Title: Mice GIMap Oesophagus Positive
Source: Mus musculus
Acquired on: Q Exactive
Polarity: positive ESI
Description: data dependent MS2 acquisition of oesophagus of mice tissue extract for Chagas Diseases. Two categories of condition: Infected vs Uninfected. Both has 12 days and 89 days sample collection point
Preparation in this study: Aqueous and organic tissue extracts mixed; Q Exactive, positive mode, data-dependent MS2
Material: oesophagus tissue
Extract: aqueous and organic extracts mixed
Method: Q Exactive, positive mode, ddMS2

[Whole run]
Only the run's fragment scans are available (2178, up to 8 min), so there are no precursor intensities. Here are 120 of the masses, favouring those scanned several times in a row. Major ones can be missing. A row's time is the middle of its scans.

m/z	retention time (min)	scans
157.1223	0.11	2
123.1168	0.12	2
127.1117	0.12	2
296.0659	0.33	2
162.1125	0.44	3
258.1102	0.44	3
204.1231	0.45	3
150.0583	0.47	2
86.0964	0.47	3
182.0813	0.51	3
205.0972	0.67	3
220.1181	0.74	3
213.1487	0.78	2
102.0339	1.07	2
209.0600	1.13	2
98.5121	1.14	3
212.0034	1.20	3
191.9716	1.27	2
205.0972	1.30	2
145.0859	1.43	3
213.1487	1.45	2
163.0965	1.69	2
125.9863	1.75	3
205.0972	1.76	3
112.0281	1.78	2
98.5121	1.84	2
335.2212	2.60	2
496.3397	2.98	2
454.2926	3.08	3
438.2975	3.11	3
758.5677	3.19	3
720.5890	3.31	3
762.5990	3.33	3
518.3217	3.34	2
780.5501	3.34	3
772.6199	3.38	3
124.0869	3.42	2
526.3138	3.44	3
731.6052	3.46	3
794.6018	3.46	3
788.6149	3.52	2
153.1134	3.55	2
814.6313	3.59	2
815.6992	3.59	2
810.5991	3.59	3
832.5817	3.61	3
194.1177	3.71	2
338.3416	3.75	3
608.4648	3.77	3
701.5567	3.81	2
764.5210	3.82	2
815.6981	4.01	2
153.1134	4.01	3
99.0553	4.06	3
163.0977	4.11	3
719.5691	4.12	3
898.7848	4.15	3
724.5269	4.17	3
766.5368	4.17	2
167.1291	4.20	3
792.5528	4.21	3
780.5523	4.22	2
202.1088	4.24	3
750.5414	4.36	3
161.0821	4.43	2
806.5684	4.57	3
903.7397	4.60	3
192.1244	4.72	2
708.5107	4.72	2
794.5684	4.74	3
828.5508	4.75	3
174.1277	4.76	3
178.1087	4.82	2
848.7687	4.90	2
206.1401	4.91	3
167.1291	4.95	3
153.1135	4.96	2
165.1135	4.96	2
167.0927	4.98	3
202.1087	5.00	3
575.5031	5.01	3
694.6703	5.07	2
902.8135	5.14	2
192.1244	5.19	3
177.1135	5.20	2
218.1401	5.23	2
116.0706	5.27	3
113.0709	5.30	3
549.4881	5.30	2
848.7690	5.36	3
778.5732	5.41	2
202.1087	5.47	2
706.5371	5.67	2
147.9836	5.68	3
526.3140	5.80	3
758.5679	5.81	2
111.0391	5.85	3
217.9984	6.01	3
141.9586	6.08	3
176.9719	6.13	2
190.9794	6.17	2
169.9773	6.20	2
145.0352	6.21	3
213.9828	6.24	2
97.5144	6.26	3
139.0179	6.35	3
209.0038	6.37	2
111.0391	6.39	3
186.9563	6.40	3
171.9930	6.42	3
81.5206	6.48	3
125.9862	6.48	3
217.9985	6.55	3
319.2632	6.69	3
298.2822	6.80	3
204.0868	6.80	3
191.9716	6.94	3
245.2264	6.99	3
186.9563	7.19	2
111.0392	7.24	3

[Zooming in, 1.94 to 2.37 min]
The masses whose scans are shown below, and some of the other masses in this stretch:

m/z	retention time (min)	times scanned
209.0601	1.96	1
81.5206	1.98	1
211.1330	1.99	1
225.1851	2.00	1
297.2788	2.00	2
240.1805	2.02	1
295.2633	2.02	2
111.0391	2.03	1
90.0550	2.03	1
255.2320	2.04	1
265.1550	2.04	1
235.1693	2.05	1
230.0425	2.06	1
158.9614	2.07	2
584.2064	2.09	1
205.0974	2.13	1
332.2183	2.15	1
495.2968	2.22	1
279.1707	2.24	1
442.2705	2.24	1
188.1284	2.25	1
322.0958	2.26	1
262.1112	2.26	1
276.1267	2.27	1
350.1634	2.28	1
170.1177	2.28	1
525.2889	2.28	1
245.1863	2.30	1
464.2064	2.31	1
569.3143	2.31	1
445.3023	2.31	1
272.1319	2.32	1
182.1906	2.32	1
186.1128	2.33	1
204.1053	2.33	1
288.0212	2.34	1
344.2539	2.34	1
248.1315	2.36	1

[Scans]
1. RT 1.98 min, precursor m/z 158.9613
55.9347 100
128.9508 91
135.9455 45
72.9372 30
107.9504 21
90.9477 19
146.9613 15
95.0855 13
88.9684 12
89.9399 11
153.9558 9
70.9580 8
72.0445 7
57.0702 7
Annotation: Likely salt cluster ion. Confidence 0.80.

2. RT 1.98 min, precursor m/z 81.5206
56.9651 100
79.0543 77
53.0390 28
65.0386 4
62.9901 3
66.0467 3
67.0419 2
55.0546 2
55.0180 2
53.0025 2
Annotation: Unknown.

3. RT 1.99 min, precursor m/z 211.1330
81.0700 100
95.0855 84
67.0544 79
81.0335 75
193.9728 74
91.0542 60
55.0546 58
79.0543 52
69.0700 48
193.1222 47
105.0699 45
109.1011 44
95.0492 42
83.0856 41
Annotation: Precursor loses H2O to 193.1222. Small ions: 109.1011 C8H13+, 105.0699 C8H9+, 95.0855 C7H11+, 95.0492 C6H7O+, 91.0542 C7H7+, 83.0856 C6H11+, 81.0700 C6H9+, 81.0335 C5H5O+, 79.0543 C6H7+, 69.0700 C5H9+, 67.0544 C5H7+, 55.0546 C4H7+.

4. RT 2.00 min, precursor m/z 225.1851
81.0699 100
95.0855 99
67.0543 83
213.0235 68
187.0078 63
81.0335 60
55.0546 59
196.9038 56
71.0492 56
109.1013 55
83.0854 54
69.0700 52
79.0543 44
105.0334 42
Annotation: Ion formula C14H25O2+; adduct and structure open. Confidence 0.98.
Assigned peaks: 55.0546: C4H7+ | 67.0543: C5H7+ | 69.0700: C5H9+ | 71.0492: C4H7O+ | 79.0543: C6H7+ | 81.0335: C5H5O+ | 81.0699: C6H9+ | 83.0854: C6H11+ | 95.0855: C7H11+ | 109.1013: C8H13+

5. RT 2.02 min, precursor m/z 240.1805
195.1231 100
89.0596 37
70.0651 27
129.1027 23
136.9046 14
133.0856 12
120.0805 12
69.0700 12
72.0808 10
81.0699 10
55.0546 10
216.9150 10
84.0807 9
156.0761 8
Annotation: Best ion formula, uncertain: C10H26NO5+. Confidence 0.52.
Assigned peaks: 55.0546: C4H7+ | 69.0700: C5H9+ | 70.0651: C4H8N+ | 72.0808: C4H10N+ | 81.0699: C6H9+ | 84.0807: C5H10N+ | 89.0596: C4H9O2+ | 120.0805: C8H10N+ | 195.1231: C8H19O5+ (C2H7N lost)

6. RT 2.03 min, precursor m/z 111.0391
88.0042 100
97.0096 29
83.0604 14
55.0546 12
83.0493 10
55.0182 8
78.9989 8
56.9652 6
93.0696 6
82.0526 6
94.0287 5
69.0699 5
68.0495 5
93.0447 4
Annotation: No confident match or formula.

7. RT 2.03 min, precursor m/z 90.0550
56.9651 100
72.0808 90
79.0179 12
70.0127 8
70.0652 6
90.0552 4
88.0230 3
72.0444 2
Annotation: Ion formula C3H8NO2+; adduct and structure open. Much of the strong signal is not assigned to this ion.

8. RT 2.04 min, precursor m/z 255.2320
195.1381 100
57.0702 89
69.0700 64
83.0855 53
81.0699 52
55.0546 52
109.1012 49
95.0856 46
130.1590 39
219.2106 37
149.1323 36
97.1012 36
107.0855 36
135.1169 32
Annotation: Precursor loses 2 H2O to 219.2106. Small ions: 109.1012 C8H13+, 97.1012 C7H13+, 95.0856 C7H11+, 83.0855 C6H11+, 81.0699 C6H9+, 69.0700 C5H9+, 57.0702 C4H9+, 55.0546 C4H7+.

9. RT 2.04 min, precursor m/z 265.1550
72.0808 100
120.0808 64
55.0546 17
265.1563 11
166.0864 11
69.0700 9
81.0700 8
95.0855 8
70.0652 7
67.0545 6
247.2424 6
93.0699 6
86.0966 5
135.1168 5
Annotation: Formula C14H20N2O3, ion [M+H]+. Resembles Valylphenylalanine (c1ccccc1CC(NC(=O)C(N)C(C)C)C(=O)O) but not peak for peak; possibly an isomer. (Carboxylic acids and derivatives).
Assigned peaks: 55.0546: C4H7+ | 72.0808: C4H10N+ | 93.0699: C7H9+ | 120.0808: C8H10N+ | 166.0864: C9H12NO2+ (C5H9NO lost) | 265.1563: C14H21N2O3+ (precursor)

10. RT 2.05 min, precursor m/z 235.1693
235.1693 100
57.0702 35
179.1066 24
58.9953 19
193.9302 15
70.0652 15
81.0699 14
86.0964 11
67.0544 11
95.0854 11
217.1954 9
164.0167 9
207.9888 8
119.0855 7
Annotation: Precursor loses C4H8 to 179.1066. Small ions: 119.0855 C9H11+, 95.0854 C7H11+, 86.0964 C5H12N+, 81.0699 C6H9+, 70.0652 C4H8N+, 67.0544 C5H7+, 57.0702 C4H9+.

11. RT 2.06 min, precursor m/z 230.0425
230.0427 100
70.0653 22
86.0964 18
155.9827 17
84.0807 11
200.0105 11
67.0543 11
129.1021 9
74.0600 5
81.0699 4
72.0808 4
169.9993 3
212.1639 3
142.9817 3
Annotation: Ion formula C10H9NNaO4+; adduct and structure open. Another ion of the same compound would help confirm this.

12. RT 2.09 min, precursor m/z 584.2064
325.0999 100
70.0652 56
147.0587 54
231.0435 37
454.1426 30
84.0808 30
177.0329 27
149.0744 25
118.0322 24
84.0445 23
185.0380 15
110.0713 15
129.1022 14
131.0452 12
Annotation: Ion C21H38N5O10S2+, likely [M+H]+ of C21H37N5O10S2; structure open. Confidence 0.94.
Assigned peaks: 70.0652: C4H8N+ | 84.0445: C4H6NO+ | 84.0808: C5H10N+ | 110.0713: C5H8N3+ | 118.0322: C4H8NOS+ | 129.1022: C6H13N2O+ | 131.0452: C4H7N2O3+ | 147.0587: C5H11N2OS+ | 149.0744: C5H13N2OS+ | 454.1426: C15H28N5O7S2+
Chance of each structure for C21H37N5O10S2 [M+H]+: 0.23 CC(C)(CO)C(O)C(=O)NCCC(=O)NCCSSCC(NC(=O)CCC(N)C(=O)O)C(=O)NCC(=O)O (in silico) | 0.77 none of these

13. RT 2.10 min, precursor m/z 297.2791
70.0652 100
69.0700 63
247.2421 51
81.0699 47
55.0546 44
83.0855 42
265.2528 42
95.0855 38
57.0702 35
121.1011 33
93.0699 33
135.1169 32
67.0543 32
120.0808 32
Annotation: Precursor loses CH4O to 265.2528. Small ions: 95.0855 C7H11+, 93.0699 C7H9+, 83.0855 C6H11+, 81.0699 C6H9+, 70.0652 C4H8N+, 69.0700 C5H9+, 67.0543 C5H7+, 57.0702 C4H9+, 55.0546 C4H7+.

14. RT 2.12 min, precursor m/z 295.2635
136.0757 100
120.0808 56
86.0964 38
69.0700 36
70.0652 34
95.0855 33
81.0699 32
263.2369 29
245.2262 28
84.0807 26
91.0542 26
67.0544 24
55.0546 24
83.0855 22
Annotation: Precursor loses CH4O to 263.2369. Small ions: 95.0855 C7H11+, 91.0542 C7H7+, 86.0964 C5H12N+, 84.0807 C5H10N+, 83.0855 C6H11+, 81.0699 C6H9+, 70.0652 C4H8N+, 69.0700 C5H9+, 67.0544 C5H7+, 55.0546 C4H7+.

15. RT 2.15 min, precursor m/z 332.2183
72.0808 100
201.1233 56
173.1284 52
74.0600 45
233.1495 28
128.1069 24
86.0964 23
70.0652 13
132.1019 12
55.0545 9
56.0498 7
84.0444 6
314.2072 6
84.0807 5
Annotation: Ion C15H30N3O5+, likely [M+H]+ of C15H29N3O5; structure open. Confidence 0.97. Likely class: Polypeptides.
Assigned peaks: 55.0545: C4H7+ | 56.0498: C3H6N+ | 70.0652: C4H8N+ | 72.0808: C4H10N+ | 74.0600: C3H8NO+ | 84.0444: C4H6NO+ | 84.0807: C5H10N+ | 86.0964: C5H12N+ | 128.1069: C7H14NO+ | 132.1019: C6H14NO2+ | 173.1284: C8H17N2O2+ | 201.1233: C9H17N2O3+ | 233.1495: C10H21N2O4+ (C5H9NO lost) | 314.2072: C15H28N3O4+ (H2O lost)
Chance of each structure for C15H29N3O5 [M+H]+: 0.07 Leu-Thr-Val, CC(C)CC(N)C(=O)NC(C(=O)NC(C(=O)O)C(C)C)C(C)O | 0.07 Val-Thr-Leu, CC(C)CC(NC(=O)C(NC(=O)C(N)C(C)C)C(C)O)C(=O)O | 0.86 none of these

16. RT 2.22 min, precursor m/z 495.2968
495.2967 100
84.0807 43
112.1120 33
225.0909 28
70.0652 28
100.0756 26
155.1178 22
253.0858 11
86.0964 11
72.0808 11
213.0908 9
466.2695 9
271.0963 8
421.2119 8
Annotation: Ion C28H39N4O4+, likely [M+H]+ of C28H38N4O4; structure open. Confidence 0.96. Likely class: Macrolactams.
Assigned peaks: 70.0652: C4H8N+ | 72.0808: C4H10N+ | 84.0807: C5H10N+ | 86.0964: C5H12N+ | 100.0756: C5H10NO+ | 112.1120: C7H14N+ | 155.1178: C8H15N2O+ | 213.0908: C14H13O2+ | 225.0909: C15H13O2+ | 253.0858: C16H13O3+ | 271.0963: C16H15O4+ | 421.2119: C25H29N2O4+ (C3H10N2 lost) | 466.2695: C27H36N3O4+ (CH3N lost) | 495.2967: C28H39N4O4+ (precursor)
Chance of each structure for C28H38N4O4 [M+H]+: 0.17 O=C1CC2NCCCNCCCCN(CCCN1)C(=O)CCc1ccc(O)c(c1)Oc1ccc2cc1 (in silico) | 0.03 O=C1CC2NCCCNCCCCN(CCCN1)C(=O)C(Cc1ccc(O)cc1)c1cc2ccc1O (in silico) | 0.80 none of these

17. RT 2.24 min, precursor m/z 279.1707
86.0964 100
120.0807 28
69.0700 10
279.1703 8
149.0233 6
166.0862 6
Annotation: Tentatively H-Leu-Phe-OH, CC(C)CC(N)C(=O)NC(Cc1ccccc1)C(=O)O or a related isomer (C15H22N2O3, [M+H]+). Confidence 0.52. Likely class: Carboxylic acids and derivatives.
Assigned peaks: 69.0700: C5H9+ | 86.0964: C5H12N+ | 120.0807: C8H10N+ | 149.0233: C8H5O3+ | 166.0862: C9H12NO2+ | 279.1703: C15H23N2O3+ (precursor)

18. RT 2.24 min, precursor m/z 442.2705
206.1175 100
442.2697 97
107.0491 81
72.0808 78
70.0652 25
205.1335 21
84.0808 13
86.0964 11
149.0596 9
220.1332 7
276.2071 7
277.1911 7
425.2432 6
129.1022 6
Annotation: Ion C25H36N3O4+, likely [M+H]+ of C25H35N3O4; structure open. Confidence 0.98. Likely class: Phenols.
Assigned peaks: 70.0652: C4H8N+ | 72.0808: C4H10N+ | 84.0808: C5H10N+ | 86.0964: C5H12N+ | 107.0491: C7H7O+ | 129.1022: C6H13N2O+ | 149.0596: C9H9O2+ | 205.1335: C12H17N2O+ | 206.1175: C12H16NO2+ | 220.1332: C13H18NO2+ | 276.2071: C16H26N3O+ | 277.1911: C16H25N2O2+ | 425.2432: C25H33N2O4+ (NH3 lost) | 442.2697: C25H36N3O4+ (precursor)
Chance of each structure for C25H35N3O4 [M+H]+: 0.17 NCCCCN(CCCNC(=O)CCc1ccc(O)cc1)C(=O)CCc1ccc(O)cc1 (in silico) | 0.03 O=C(CCc1ccc(O)cc1)NCCCCNCCCNC(=O)CCc1ccc(O)cc1 (in silico) | 0.80 none of these

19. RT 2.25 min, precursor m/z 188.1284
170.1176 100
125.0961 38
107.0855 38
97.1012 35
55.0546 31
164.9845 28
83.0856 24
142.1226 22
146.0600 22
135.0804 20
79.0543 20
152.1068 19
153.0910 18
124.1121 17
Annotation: Ion C9H18NO3+, likely [M+H]+ of C9H17NO3; structure open. Confidence 0.94. Likely class: Fatty Acyls.
Assigned peaks: 55.0546: C4H7+ | 79.0543: C6H7+ | 83.0856: C6H11+ | 97.1012: C7H13+ (C2H5NO3 lost) | 107.0855: C8H11+ | 124.1121: C8H14N+ (CH2O2 + H2O lost) | 125.0961: C8H13O+ (CH5NO2 lost) | 135.0804: C9H11O+ (2 H2O + NH3 lost) | 142.1226: C8H16NO+ (CH2O2 lost) | 152.1068: C9H14NO+ (2 H2O lost) | 153.0910: C9H13O2+ (H2O + NH3 lost) | 170.1176: C9H16NO2+ (H2O lost)
Chance of each structure for C9H17NO3 [M+H]+: 0.52 9-amino-9-oxononanoic acid, NC(=O)CCCCCCCC(=O)O | 0.07 8-amino-7-oxononanoic acid, CC(N)C(=O)CCCCCC(=O)O | 0.05 8-amino-2-methyl-8-oxooctanoic acid, CC(CCCCCC(N)=O)C(=O)O | 0.36 none of these

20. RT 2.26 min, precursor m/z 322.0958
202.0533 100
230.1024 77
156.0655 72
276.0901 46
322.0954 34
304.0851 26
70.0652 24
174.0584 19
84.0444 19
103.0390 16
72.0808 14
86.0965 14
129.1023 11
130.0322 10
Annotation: Precursor loses H2O to 304.0851, CH2O2 to 276.0901. Ranked ion formulas (unconfirmed): C12H20NO7S+, score 0.84. Top candidate: [M+H]+ of C12H19NO7S. If C12H20NO7S+: assigned ions: 304.0851 C12H18NO6S+, 276.0901 C11H18NO5S+, 230.1024 C10H16NO5+, 202.0533 C8H12NO3S+, 174.0584 C7H12NO2S+, 156.0655 C7H10NO3+, 130.0322 C5H8NOS+, 103.0390 C4H7O3+, 86.0965 C5H12N+, 84.0444 C4H6NO+, 72.0808 C4H10N+, 70.0652 C4H8N+.

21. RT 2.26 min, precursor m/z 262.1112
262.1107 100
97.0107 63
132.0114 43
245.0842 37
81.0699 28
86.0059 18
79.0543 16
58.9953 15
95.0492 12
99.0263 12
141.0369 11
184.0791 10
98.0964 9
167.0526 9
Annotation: Ion C11H20NO4S+, likely [M+H]+ of C11H19NO4S; structure open. Confidence 0.81. Likely class: Carboxylic acids and derivatives.
Assigned peaks: 58.9953: C2H3S+ | 79.0543: C6H7+ | 81.0699: C6H9+ | 86.0059: C3H4NS+ | 95.0492: C6H7O+ | 97.0107: C5H5S+ | 98.0964: C6H12N+ | 99.0263: C5H7S+ | 132.0114: C4H6NO2S+ | 141.0369: C7H9OS+ | 167.0526: C9H11OS+ | 184.0791: C9H14NOS+ (C2H6O3 lost) | 245.0842: C11H17O4S+ (NH3 lost) | 262.1107: C11H20NO4S+ (precursor)
Chance of each structure for C11H19NO4S [M+H]+: 0.19 COC(=O)CCCCCC1NC(C(=O)O)CS1 (in silico) | 0.81 none of these

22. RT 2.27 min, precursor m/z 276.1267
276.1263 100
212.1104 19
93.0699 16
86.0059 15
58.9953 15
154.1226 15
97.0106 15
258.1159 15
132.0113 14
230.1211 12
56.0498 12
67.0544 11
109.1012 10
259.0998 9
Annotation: Tentatively 2-(7-carboxyheptyl)-1,3-thiazolidine-4-carboxylic acid, O=C(O)CCCCCCCC1NC(C(=O)O)CS1 (C12H21NO4S, [M+H]+). Confidence 0.68. Likely class: Carboxylic acids and derivatives.
Assigned peaks: 56.0498: C3H6N+ | 58.9953: C2H3S+ | 67.0544: C5H7+ | 86.0059: C3H4NS+ | 93.0699: C7H9+ | 97.0106: C5H5S+ | 109.1012: C8H13+ | 132.0113: C4H6NO2S+ | 154.1226: C9H16NO+ | 212.1104: C11H18NOS+ (CH2O2 + H2O lost) | 230.1211: C11H20NO2S+ (CH2O2 lost) | 258.1159: C12H20NO3S+ (H2O lost) | 259.0998: C12H19O4S+ (NH3 lost) | 276.1263: C12H22NO4S+ (precursor)
Chance of each structure for C12H21NO4S [M+H]+: 0.68 2-(7-carboxyheptyl)-1,3-thiazolidine-4-carboxylic acid, O=C(O)CCCCCCCC1NC(C(=O)O)CS1 | 0.32 none of these

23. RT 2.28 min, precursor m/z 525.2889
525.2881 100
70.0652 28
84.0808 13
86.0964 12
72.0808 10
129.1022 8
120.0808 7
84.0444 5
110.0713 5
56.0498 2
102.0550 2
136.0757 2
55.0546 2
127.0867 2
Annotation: Small ions: 136.0757 C8H10NO+, 129.1022 C6H13N2O+, 127.0867 C6H11N2O+, 120.0808 C8H10N+, 110.0713 C5H8N3+, 102.0550 C4H8NO2+, 86.0964 C5H12N+, 84.0808 C5H10N+, 84.0444 C4H6NO+, 72.0808 C4H10N+, 70.0652 C4H8N+, 56.0498 C3H6N+, 55.0546 C4H7+. Ranked ion formulas (unconfirmed): C29H41N4O3S+, score 0.29.

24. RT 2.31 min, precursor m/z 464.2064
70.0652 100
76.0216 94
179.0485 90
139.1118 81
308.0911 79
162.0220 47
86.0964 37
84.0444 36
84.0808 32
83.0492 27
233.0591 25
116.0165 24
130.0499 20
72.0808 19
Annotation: Likely 4-hydroxynonenal glutathione, CCCCCC(O)C(CC=O)SCC(NC(=O)CCC(N)C(=O)O)C(=O)NCC(=O)O or a close isomer (C19H33N3O8S, [M+H]+). Confidence 0.85. Likely class: Carboxylic acids and derivatives.
Assigned peaks: 70.0652: C4H8N+ | 72.0808: C4H10N+ | 76.0216: C2H6NS+ | 83.0492: C5H7O+ | 84.0444: C4H6NO+ | 84.0808: C5H10N+ | 86.0964: C5H12N+ | 116.0165: C4H6NOS+ | 130.0499: C5H8NO3+ | 139.1118: C9H15O+ | 162.0220: C5H8NO3S+ | 308.0911: C10H18N3O6S+

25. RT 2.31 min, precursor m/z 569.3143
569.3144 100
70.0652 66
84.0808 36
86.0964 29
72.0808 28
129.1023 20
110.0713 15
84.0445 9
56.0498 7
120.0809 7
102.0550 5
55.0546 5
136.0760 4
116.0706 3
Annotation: Small ions: 136.0760 C8H10NO+, 129.1023 C6H13N2O+, 120.0809 C8H10N+, 116.0706 C5H10NO2+, 110.0713 C5H8N3+, 102.0550 C4H8NO2+, 86.0964 C5H12N+, 84.0808 C5H10N+, 84.0445 C4H6NO+, 72.0808 C4H10N+, 70.0652 C4H8N+, 56.0498 C3H6N+, 55.0546 C4H7+.

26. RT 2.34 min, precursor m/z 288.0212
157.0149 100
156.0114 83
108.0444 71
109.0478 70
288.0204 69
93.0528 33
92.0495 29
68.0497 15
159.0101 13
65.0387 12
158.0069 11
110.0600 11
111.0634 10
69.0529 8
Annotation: Tentatively Cc1onc(NS(=O)(=O)c2ccc(N)cc2)c1Cl (C10H10ClN3O3S, [M+H]+). Confidence 0.64.
Assigned peaks: 65.0387: C5H5+ | 68.0497: C4H6N+ | 92.0495: C6H6N+ | 108.0444: C6H6NO+ | 110.0600: C6H8NO+ | 156.0114: C6H6NO2S+ | 288.0204: C10H11ClN3O3S+ (precursor)
Chance of each structure for C10H10ClN3O3S [M+H]+: 0.64 Cc1onc(NS(=O)(=O)c2ccc(N)cc2)c1Cl | 0.36 none of these

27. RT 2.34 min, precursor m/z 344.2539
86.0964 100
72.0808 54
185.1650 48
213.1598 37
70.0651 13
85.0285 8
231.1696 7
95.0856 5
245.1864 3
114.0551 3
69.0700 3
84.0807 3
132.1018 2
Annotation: Ion C17H34N3O4+, likely [M+H]+ of C17H33N3O4; structure open. Confidence 0.98. Likely class: Polypeptides.
Assigned peaks: 70.0651: C4H8N+ | 72.0808: C4H10N+ | 85.0285: C4H5O2+ | 86.0964: C5H12N+ | 95.0856: C7H11+ | 185.1650: C10H21N2O+ | 213.1598: C11H21N2O2+ | 231.1696: C11H23N2O3+
Chance of each structure for C17H33N3O4 [M+H]+: 0.06 Val-Ile-Ile, CCC(C)C(NC(=O)C(NC(=O)C(N)C(C)C)C(C)CC)C(=O)O | 0.04 Val-Ile-Leu, CCC(C)C(NC(=O)C(N)C(C)C)C(=O)NC(CC(C)C)C(=O)O | 0.03 Val-Leu-Ile, CCC(C)C(NC(=O)C(CC(C)C)NC(=O)C(N)C(C)C)C(=O)O | 0.87 none of these

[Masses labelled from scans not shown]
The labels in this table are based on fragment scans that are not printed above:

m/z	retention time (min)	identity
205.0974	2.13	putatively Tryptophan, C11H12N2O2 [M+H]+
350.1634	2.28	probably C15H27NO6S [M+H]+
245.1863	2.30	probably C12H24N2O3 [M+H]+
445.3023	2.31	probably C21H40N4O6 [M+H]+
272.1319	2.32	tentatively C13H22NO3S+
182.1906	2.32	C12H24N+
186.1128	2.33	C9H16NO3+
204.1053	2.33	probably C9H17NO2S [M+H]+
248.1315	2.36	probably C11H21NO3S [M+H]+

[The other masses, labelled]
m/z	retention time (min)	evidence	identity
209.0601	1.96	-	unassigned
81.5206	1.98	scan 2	unassigned
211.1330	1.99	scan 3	unassigned
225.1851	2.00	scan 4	C14H25O2+
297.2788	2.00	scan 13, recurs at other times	unassigned (perhaps background, or a peak's tail)
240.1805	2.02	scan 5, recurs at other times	tentatively C10H26NO5+ (perhaps background, or a peak's tail)
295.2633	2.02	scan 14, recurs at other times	unassigned (perhaps background, or a peak's tail)
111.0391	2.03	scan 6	unassigned
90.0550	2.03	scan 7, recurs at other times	probably C3H8NO2+ (the spectrum may be mixed) (perhaps background, or a peak's tail)
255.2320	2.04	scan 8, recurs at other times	unassigned (perhaps background, or a peak's tail)
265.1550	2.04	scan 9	tentatively Valylphenylalanine or an isomer, C14H20N2O3 [M+H]+
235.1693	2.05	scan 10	unassigned
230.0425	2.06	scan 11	probably C10H9NNaO4+
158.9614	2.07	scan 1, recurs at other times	probably a salt cluster ion (perhaps background, or a peak's tail)
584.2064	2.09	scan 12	probably C21H37N5O10S2 [M+H]+
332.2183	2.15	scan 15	probably C15H29N3O5 [M+H]+
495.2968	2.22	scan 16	probably C28H38N4O4 [M+H]+
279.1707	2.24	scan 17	tentatively H-Leu-Phe-OH or an isomer, C15H22N2O3 [M+H]+
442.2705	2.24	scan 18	probably C25H35N3O4 [M+H]+
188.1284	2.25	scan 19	probably C9H17NO3 [M+H]+
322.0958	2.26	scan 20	unassigned
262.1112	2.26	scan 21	probably C11H19NO4S [M+H]+
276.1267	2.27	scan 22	tentatively 2-(7-carboxyheptyl)-1,3-thiazolidine-4-carboxylic acid, C12H21NO4S [M+H]+
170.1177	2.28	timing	probably [M+H-H2O]+ of the molecule that gives 188.1284 (C9H17NO3)
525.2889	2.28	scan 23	unassigned
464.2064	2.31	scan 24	likely 4-hydroxynonenal glutathione or an isomer, C19H33N3O8S [M+H]+
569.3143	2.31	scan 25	unassigned
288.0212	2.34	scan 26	tentatively Cc1onc(NS(=O)(=O)c2ccc(N)cc2)c1Cl, C10H10ClN3O3S [M+H]+, often an added standard
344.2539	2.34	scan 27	probably C17H33N3O4 [M+H]+

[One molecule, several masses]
- At 2.25 min, 2 masses probably come from one molecule, C9H17NO3: 188.1284 [M+H]+ and 170.1177 [M+H-H2O]+.